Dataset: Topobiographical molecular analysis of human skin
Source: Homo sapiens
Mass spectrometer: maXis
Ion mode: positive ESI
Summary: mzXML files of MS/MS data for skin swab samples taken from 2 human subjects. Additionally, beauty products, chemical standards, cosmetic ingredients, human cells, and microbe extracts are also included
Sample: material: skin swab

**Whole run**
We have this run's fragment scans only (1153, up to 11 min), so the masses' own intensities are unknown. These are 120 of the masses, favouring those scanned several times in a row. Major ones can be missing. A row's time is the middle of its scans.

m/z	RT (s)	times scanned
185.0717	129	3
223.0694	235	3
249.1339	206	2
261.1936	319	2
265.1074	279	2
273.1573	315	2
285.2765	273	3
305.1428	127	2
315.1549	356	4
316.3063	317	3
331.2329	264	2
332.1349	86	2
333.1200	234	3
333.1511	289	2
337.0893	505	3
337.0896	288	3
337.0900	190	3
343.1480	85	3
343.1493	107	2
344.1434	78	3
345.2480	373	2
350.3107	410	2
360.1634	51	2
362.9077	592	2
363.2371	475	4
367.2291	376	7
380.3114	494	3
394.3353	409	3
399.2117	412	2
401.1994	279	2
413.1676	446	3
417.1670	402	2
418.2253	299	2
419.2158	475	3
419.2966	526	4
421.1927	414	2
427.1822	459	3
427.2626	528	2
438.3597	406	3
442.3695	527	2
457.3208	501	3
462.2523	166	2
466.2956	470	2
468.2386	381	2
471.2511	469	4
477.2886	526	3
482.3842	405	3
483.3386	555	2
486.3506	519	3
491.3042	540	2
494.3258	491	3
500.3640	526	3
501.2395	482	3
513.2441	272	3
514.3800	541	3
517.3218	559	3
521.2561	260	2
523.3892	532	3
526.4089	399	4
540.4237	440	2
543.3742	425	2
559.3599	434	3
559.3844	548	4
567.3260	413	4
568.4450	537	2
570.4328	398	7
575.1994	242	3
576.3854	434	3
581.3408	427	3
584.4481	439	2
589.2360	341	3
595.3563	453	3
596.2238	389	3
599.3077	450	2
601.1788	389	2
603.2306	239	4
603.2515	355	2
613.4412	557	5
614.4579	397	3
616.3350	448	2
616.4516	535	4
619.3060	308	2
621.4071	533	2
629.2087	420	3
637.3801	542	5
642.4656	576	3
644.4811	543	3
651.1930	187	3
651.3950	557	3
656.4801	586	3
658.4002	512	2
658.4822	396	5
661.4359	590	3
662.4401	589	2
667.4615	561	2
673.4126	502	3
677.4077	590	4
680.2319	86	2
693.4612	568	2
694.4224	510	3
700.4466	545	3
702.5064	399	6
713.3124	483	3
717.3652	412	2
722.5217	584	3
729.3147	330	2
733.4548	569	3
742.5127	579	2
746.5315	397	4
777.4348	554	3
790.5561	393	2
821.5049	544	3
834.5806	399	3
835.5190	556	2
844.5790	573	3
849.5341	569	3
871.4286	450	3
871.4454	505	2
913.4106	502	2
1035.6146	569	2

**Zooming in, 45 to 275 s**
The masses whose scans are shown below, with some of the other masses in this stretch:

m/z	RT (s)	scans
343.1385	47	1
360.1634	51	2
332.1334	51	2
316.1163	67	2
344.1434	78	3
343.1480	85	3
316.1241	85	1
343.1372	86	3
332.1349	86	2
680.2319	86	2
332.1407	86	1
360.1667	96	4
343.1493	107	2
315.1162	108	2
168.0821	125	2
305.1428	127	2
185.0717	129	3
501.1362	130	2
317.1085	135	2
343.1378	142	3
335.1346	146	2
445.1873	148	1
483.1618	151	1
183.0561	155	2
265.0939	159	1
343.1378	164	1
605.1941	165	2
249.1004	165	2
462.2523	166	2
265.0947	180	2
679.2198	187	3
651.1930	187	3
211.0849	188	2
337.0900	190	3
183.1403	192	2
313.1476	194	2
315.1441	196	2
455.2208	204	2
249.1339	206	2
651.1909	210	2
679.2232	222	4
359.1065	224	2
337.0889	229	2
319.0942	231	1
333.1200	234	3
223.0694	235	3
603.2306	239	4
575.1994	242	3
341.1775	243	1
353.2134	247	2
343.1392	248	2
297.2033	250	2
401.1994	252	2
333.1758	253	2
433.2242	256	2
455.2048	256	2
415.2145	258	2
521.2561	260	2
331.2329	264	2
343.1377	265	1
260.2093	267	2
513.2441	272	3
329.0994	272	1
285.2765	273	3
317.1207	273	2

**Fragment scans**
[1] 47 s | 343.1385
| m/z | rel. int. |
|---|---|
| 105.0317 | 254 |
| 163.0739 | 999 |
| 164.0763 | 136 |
Tentative composition C16H23O8+. This ion alone may not settle the call.
Annotated peaks: 105.0317: C7H5O+; 163.0739: C10H11O2+

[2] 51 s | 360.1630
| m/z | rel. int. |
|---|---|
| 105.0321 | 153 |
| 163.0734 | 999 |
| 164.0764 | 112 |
Tentative composition C16H26NO8+. A better scan would help confirm this.
Annotated peaks: 105.0321: C7H5O+; 163.0734: C10H11O2+

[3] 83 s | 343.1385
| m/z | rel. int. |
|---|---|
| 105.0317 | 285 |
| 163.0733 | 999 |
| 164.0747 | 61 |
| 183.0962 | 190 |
Tentative composition C16H23O8+. This ion alone may not settle the call.
Annotated peaks: 105.0317: C7H5O+; 163.0733: C10H11O2+

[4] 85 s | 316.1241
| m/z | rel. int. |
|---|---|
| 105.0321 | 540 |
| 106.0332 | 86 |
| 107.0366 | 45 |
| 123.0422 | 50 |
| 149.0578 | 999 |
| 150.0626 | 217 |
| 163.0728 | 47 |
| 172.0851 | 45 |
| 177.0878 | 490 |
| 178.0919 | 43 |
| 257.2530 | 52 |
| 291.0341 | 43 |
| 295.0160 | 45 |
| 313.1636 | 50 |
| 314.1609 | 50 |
[M+H]+ of C18H18O5; best candidate, uncertain: Diethylene glycol dibenzoate, O=C(OCCOCCOC(=O)c1ccccc1)c1ccccc1. What was isolated is the M+1 isotope of that ion.

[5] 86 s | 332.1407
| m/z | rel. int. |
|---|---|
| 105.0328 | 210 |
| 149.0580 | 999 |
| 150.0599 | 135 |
Tentative composition C17H19FN3O3+. The call may need more than this one scan.
Annotated peaks: 149.0580: C9H9O2+

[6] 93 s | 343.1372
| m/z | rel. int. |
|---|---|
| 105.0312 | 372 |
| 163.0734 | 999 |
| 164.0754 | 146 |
Tentative composition C16H23O8+. This ion alone may not settle the call.
Annotated peaks: 105.0312: C7H5O+; 163.0734: C10H11O2+

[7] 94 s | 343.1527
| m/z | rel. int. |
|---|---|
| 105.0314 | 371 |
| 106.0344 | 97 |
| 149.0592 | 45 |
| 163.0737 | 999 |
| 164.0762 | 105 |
[M+H]+ of C20H22O5; a weak lead is Di(propylene glycol) dibenzoate, CC(COCC(C)OC(=O)c1ccccc1)OC(=O)c1ccccc1 or something close to it. A better scan would help confirm this.
Annotated peaks: 105.0314: C7H5O+; 149.0592: C9H9O2+; 163.0737: C10H11O2+
Candidates for C20H22O5 [M+H]+, with the chance of each: 0.47 Di(propylene glycol) dibenzoate, CC(COCC(C)OC(=O)c1ccccc1)OC(=O)c1ccccc1; 0.16 2-(2-benzoyloxypropoxy)propyl benzoate, CC(COC(=O)c1ccccc1)OCC(C)OC(=O)c1ccccc1; 0.05 3-(3-benzoyloxypropoxy)propyl benzoate, O=C(OCCCOCCCOC(=O)c1ccccc1)c1ccccc1; 0.05 2-(1-benzoyloxypropan-2-yloxy)propyl benzoate, CC(COC(=O)c1ccccc1)OC(C)COC(=O)c1ccccc1; 0.27 none of these

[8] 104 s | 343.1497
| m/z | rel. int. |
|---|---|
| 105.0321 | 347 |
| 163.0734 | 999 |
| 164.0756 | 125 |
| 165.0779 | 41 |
[M+H]+ of C20H22O5; a weak lead is Di(propylene glycol) dibenzoate, CC(COCC(C)OC(=O)c1ccccc1)OC(=O)c1ccccc1 or something close to it. A better scan would help confirm this.
Annotated peaks: 105.0321: C7H5O+; 163.0734: C10H11O2+
Candidates for C20H22O5 [M+H]+, with the chance of each: 0.42 Di(propylene glycol) dibenzoate, CC(COCC(C)OC(=O)c1ccccc1)OC(=O)c1ccccc1; 0.14 2-(2-benzoyloxypropoxy)propyl benzoate, CC(COC(=O)c1ccccc1)OCC(C)OC(=O)c1ccccc1; 0.05 3-(3-benzoyloxypropoxy)propyl benzoate, O=C(OCCCOCCCOC(=O)c1ccccc1)c1ccccc1; 0.04 2-(1-benzoyloxypropan-2-yloxy)propyl benzoate, CC(COC(=O)c1ccccc1)OC(C)COC(=O)c1ccccc1; 0.35 none of these

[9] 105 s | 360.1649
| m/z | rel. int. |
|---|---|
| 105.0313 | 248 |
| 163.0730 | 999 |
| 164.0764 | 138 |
Ion C16H26NO8+, likely [M+NH4]+ of C16H22O8; structure open. A better scan would help confirm this.
Annotated peaks: 105.0313: C7H5O+; 163.0730: C10H11O2+

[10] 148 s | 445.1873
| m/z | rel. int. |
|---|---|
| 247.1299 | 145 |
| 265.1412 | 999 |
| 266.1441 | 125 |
Tentative composition C22H30NaO8+. A better scan would help confirm this.

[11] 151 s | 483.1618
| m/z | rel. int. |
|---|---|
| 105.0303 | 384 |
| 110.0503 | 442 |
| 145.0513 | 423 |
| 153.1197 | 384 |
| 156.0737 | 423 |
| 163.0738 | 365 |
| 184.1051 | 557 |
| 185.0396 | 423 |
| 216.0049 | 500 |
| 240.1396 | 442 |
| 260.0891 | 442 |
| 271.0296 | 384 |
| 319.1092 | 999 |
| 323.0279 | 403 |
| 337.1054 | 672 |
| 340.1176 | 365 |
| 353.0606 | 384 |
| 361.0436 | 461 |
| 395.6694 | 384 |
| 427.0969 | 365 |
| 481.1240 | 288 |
Tentative composition C21H32KO10+. This ion alone may not settle the call.

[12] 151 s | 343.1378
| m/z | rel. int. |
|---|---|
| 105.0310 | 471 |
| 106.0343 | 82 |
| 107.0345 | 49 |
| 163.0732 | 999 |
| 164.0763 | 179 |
Tentative composition C16H23O8+. This ion alone may not settle the call.
Annotated peaks: 105.0310: C7H5O+; 163.0732: C10H11O2+

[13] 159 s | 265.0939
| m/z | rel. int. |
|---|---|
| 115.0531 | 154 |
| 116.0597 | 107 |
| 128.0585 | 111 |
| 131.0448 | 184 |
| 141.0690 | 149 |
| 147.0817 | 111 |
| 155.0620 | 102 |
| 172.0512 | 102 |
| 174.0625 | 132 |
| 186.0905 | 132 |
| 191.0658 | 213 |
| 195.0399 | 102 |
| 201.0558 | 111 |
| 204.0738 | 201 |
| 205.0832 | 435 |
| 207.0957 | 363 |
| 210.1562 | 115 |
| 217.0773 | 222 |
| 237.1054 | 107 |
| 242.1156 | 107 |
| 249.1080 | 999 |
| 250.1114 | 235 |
Tentative composition C16H13N2O2+. A better scan would help confirm this. Much of the strong signal is not assigned to this ion.

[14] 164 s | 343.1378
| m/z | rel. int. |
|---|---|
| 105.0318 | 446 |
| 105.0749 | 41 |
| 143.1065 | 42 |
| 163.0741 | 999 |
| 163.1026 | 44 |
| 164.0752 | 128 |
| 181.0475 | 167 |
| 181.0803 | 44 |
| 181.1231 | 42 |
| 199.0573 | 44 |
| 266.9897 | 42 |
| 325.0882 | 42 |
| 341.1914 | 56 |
Tentative composition C17H19N4O4+. A better scan would help confirm this.
Annotated peaks: 105.0318: C7H5O+; 163.0741: C10H11O2+; 181.0475: C9H9O4+

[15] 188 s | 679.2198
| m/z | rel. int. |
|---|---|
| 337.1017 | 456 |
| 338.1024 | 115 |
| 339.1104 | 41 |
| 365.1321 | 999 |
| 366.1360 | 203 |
Tentative composition C30H40NaO16+. This ion alone may not settle the call.

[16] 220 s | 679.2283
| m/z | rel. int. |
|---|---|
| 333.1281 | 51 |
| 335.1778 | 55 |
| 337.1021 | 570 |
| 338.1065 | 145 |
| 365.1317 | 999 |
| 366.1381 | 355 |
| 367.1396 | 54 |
Tentative composition C34H40NaO13+. This ion alone may not settle the call.

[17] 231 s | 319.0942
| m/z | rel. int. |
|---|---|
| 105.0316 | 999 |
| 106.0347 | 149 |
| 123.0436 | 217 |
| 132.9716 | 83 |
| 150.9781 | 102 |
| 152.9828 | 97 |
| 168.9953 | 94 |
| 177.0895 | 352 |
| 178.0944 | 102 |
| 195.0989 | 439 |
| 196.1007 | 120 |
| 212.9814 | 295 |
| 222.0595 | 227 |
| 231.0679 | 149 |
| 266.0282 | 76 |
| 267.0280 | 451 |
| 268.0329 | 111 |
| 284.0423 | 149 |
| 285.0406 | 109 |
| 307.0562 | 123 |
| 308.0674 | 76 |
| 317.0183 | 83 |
Tentative composition C18H16NaO4+. Much of the strong signal is not assigned to this ion.

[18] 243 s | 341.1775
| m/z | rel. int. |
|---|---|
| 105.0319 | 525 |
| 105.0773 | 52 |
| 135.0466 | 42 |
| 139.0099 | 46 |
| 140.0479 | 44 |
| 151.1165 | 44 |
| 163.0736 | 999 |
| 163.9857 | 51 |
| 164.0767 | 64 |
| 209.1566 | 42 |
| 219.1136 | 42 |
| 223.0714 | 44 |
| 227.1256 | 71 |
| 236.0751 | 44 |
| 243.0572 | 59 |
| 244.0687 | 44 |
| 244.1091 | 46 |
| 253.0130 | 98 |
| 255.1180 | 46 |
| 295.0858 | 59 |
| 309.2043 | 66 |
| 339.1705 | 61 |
Tentative composition C21H25O4+. A better scan would help confirm this.
Annotated peaks: 105.0319: C7H5O+; 163.0736: C10H11O2+; 219.1136: C17H15+; 227.1256: C12H19O4+; 255.1180: C20H15+

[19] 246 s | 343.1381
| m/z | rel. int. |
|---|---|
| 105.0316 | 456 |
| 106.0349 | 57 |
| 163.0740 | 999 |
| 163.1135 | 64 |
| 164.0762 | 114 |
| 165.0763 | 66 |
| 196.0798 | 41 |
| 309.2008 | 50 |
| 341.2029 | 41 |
Tentative composition C16H23O8+.
Annotated peaks: 105.0316: C7H5O+; 163.0740: C10H11O2+
Candidates for C16H22O8 [M+H]+, with the chance of each: 0.10 O=C(OCCCOC1OC(CO)C(O)C(O)C1O)c1ccccc1 (in silico); 0.90 none of these

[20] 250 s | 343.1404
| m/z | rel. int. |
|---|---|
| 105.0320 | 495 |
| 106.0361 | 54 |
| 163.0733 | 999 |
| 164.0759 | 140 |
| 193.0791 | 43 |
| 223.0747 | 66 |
Tentative composition C16H23O8+.
Annotated peaks: 105.0320: C7H5O+; 163.0733: C10H11O2+; 223.0747: C15H11O2+
Candidates for C16H22O8 [M+H]+, with the chance of each: 0.10 O=C(OCCCOC1OC(CO)C(O)C(O)C1O)c1ccccc1 (in silico); 0.90 none of these

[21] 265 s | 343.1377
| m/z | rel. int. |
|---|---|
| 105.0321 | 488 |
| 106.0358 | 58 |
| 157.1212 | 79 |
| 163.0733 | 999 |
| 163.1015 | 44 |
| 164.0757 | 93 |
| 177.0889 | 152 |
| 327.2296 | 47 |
Tentative composition C16H23O8+.
Annotated peaks: 105.0321: C7H5O+; 157.1212: C9H17O2+; 163.0733: C10H11O2+; 177.0889: C11H13O2+
Candidates for C16H22O8 [M+H]+, with the chance of each: 0.10 O=C(OCCCOC1OC(CO)C(O)C(O)C1O)c1ccccc1 (in silico); 0.90 none of these

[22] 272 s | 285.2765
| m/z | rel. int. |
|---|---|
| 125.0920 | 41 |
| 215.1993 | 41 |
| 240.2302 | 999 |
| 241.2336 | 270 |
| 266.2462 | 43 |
Tentative composition C18H37O2+. A better scan would help confirm this.

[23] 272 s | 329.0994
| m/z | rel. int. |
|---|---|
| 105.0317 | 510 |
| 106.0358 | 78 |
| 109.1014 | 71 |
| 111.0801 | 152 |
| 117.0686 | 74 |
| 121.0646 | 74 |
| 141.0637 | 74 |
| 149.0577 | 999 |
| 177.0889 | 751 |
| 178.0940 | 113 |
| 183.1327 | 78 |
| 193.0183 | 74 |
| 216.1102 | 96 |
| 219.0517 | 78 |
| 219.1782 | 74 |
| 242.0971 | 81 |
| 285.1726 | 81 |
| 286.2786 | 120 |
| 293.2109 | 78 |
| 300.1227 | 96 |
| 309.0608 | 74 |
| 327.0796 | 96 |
Tentative composition C16H18NaO6+.
Annotated peaks: 109.1014: C8H13+; 111.0801: C7H11O+; 121.0646: C8H9O+

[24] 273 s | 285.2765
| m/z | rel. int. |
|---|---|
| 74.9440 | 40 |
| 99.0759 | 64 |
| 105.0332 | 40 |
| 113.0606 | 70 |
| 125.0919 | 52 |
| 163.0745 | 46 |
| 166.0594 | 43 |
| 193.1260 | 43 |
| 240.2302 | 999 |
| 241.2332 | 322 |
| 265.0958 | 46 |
Tentative composition C18H37O2+. A better scan would help confirm this.

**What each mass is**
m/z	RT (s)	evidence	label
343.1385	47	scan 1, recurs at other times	tentatively C16H23O8+ (perhaps background, or a peak's tail)
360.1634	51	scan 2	tentatively C16H26NO8+
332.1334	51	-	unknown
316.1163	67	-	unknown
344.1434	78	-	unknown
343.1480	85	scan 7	tentatively Di(propylene glycol) dibenzoate or an isomer, C20H22O5 [M+H]+, usually a lab contaminant
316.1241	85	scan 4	perhaps an isotope peak of C18H19O5+
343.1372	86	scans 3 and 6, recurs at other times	tentatively C16H23O8+ (perhaps background, or a peak's tail)
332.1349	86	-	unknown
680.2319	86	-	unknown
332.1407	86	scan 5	tentatively C17H19FN3O3+
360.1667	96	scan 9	probably C16H22O8 [M+NH4]+
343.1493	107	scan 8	tentatively Di(propylene glycol) dibenzoate or an isomer, C20H22O5 [M+H]+, usually a lab contaminant
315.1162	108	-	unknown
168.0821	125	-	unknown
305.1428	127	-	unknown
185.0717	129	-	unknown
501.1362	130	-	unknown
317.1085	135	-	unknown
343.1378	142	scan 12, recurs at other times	tentatively C16H23O8+ (perhaps background, or a peak's tail)
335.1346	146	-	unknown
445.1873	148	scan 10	tentatively C22H30NaO8+
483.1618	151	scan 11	tentatively C21H32KO10+
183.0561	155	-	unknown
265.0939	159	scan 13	tentatively C16H13N2O2+ (the spectrum may be mixed)
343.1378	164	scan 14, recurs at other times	tentatively C17H19N4O4+ (perhaps background, or a peak's tail)
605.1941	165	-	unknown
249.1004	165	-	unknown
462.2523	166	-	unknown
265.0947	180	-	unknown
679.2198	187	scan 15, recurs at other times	tentatively C30H40NaO16+ (perhaps background, or a peak's tail)
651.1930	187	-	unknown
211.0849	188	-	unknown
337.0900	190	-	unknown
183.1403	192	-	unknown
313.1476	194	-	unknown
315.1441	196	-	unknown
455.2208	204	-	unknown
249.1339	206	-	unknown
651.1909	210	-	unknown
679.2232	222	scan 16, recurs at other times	tentatively C34H40NaO13+ (perhaps background, or a peak's tail)
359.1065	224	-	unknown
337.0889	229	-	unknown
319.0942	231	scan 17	tentatively C18H16NaO4+ (the spectrum may be mixed)
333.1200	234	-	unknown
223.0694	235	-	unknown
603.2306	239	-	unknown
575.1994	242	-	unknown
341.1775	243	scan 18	tentatively C21H25O4+
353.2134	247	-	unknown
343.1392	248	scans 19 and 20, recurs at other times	tentatively C16H23O8+ (perhaps background, or a peak's tail)
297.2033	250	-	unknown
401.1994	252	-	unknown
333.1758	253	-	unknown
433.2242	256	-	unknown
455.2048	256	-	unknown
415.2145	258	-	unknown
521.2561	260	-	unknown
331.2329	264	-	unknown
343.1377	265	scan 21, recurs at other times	tentatively C16H23O8+ (perhaps background, or a peak's tail)
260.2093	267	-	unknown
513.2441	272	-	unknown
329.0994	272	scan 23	tentatively C16H18NaO6+
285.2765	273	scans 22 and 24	tentatively C18H37O2+
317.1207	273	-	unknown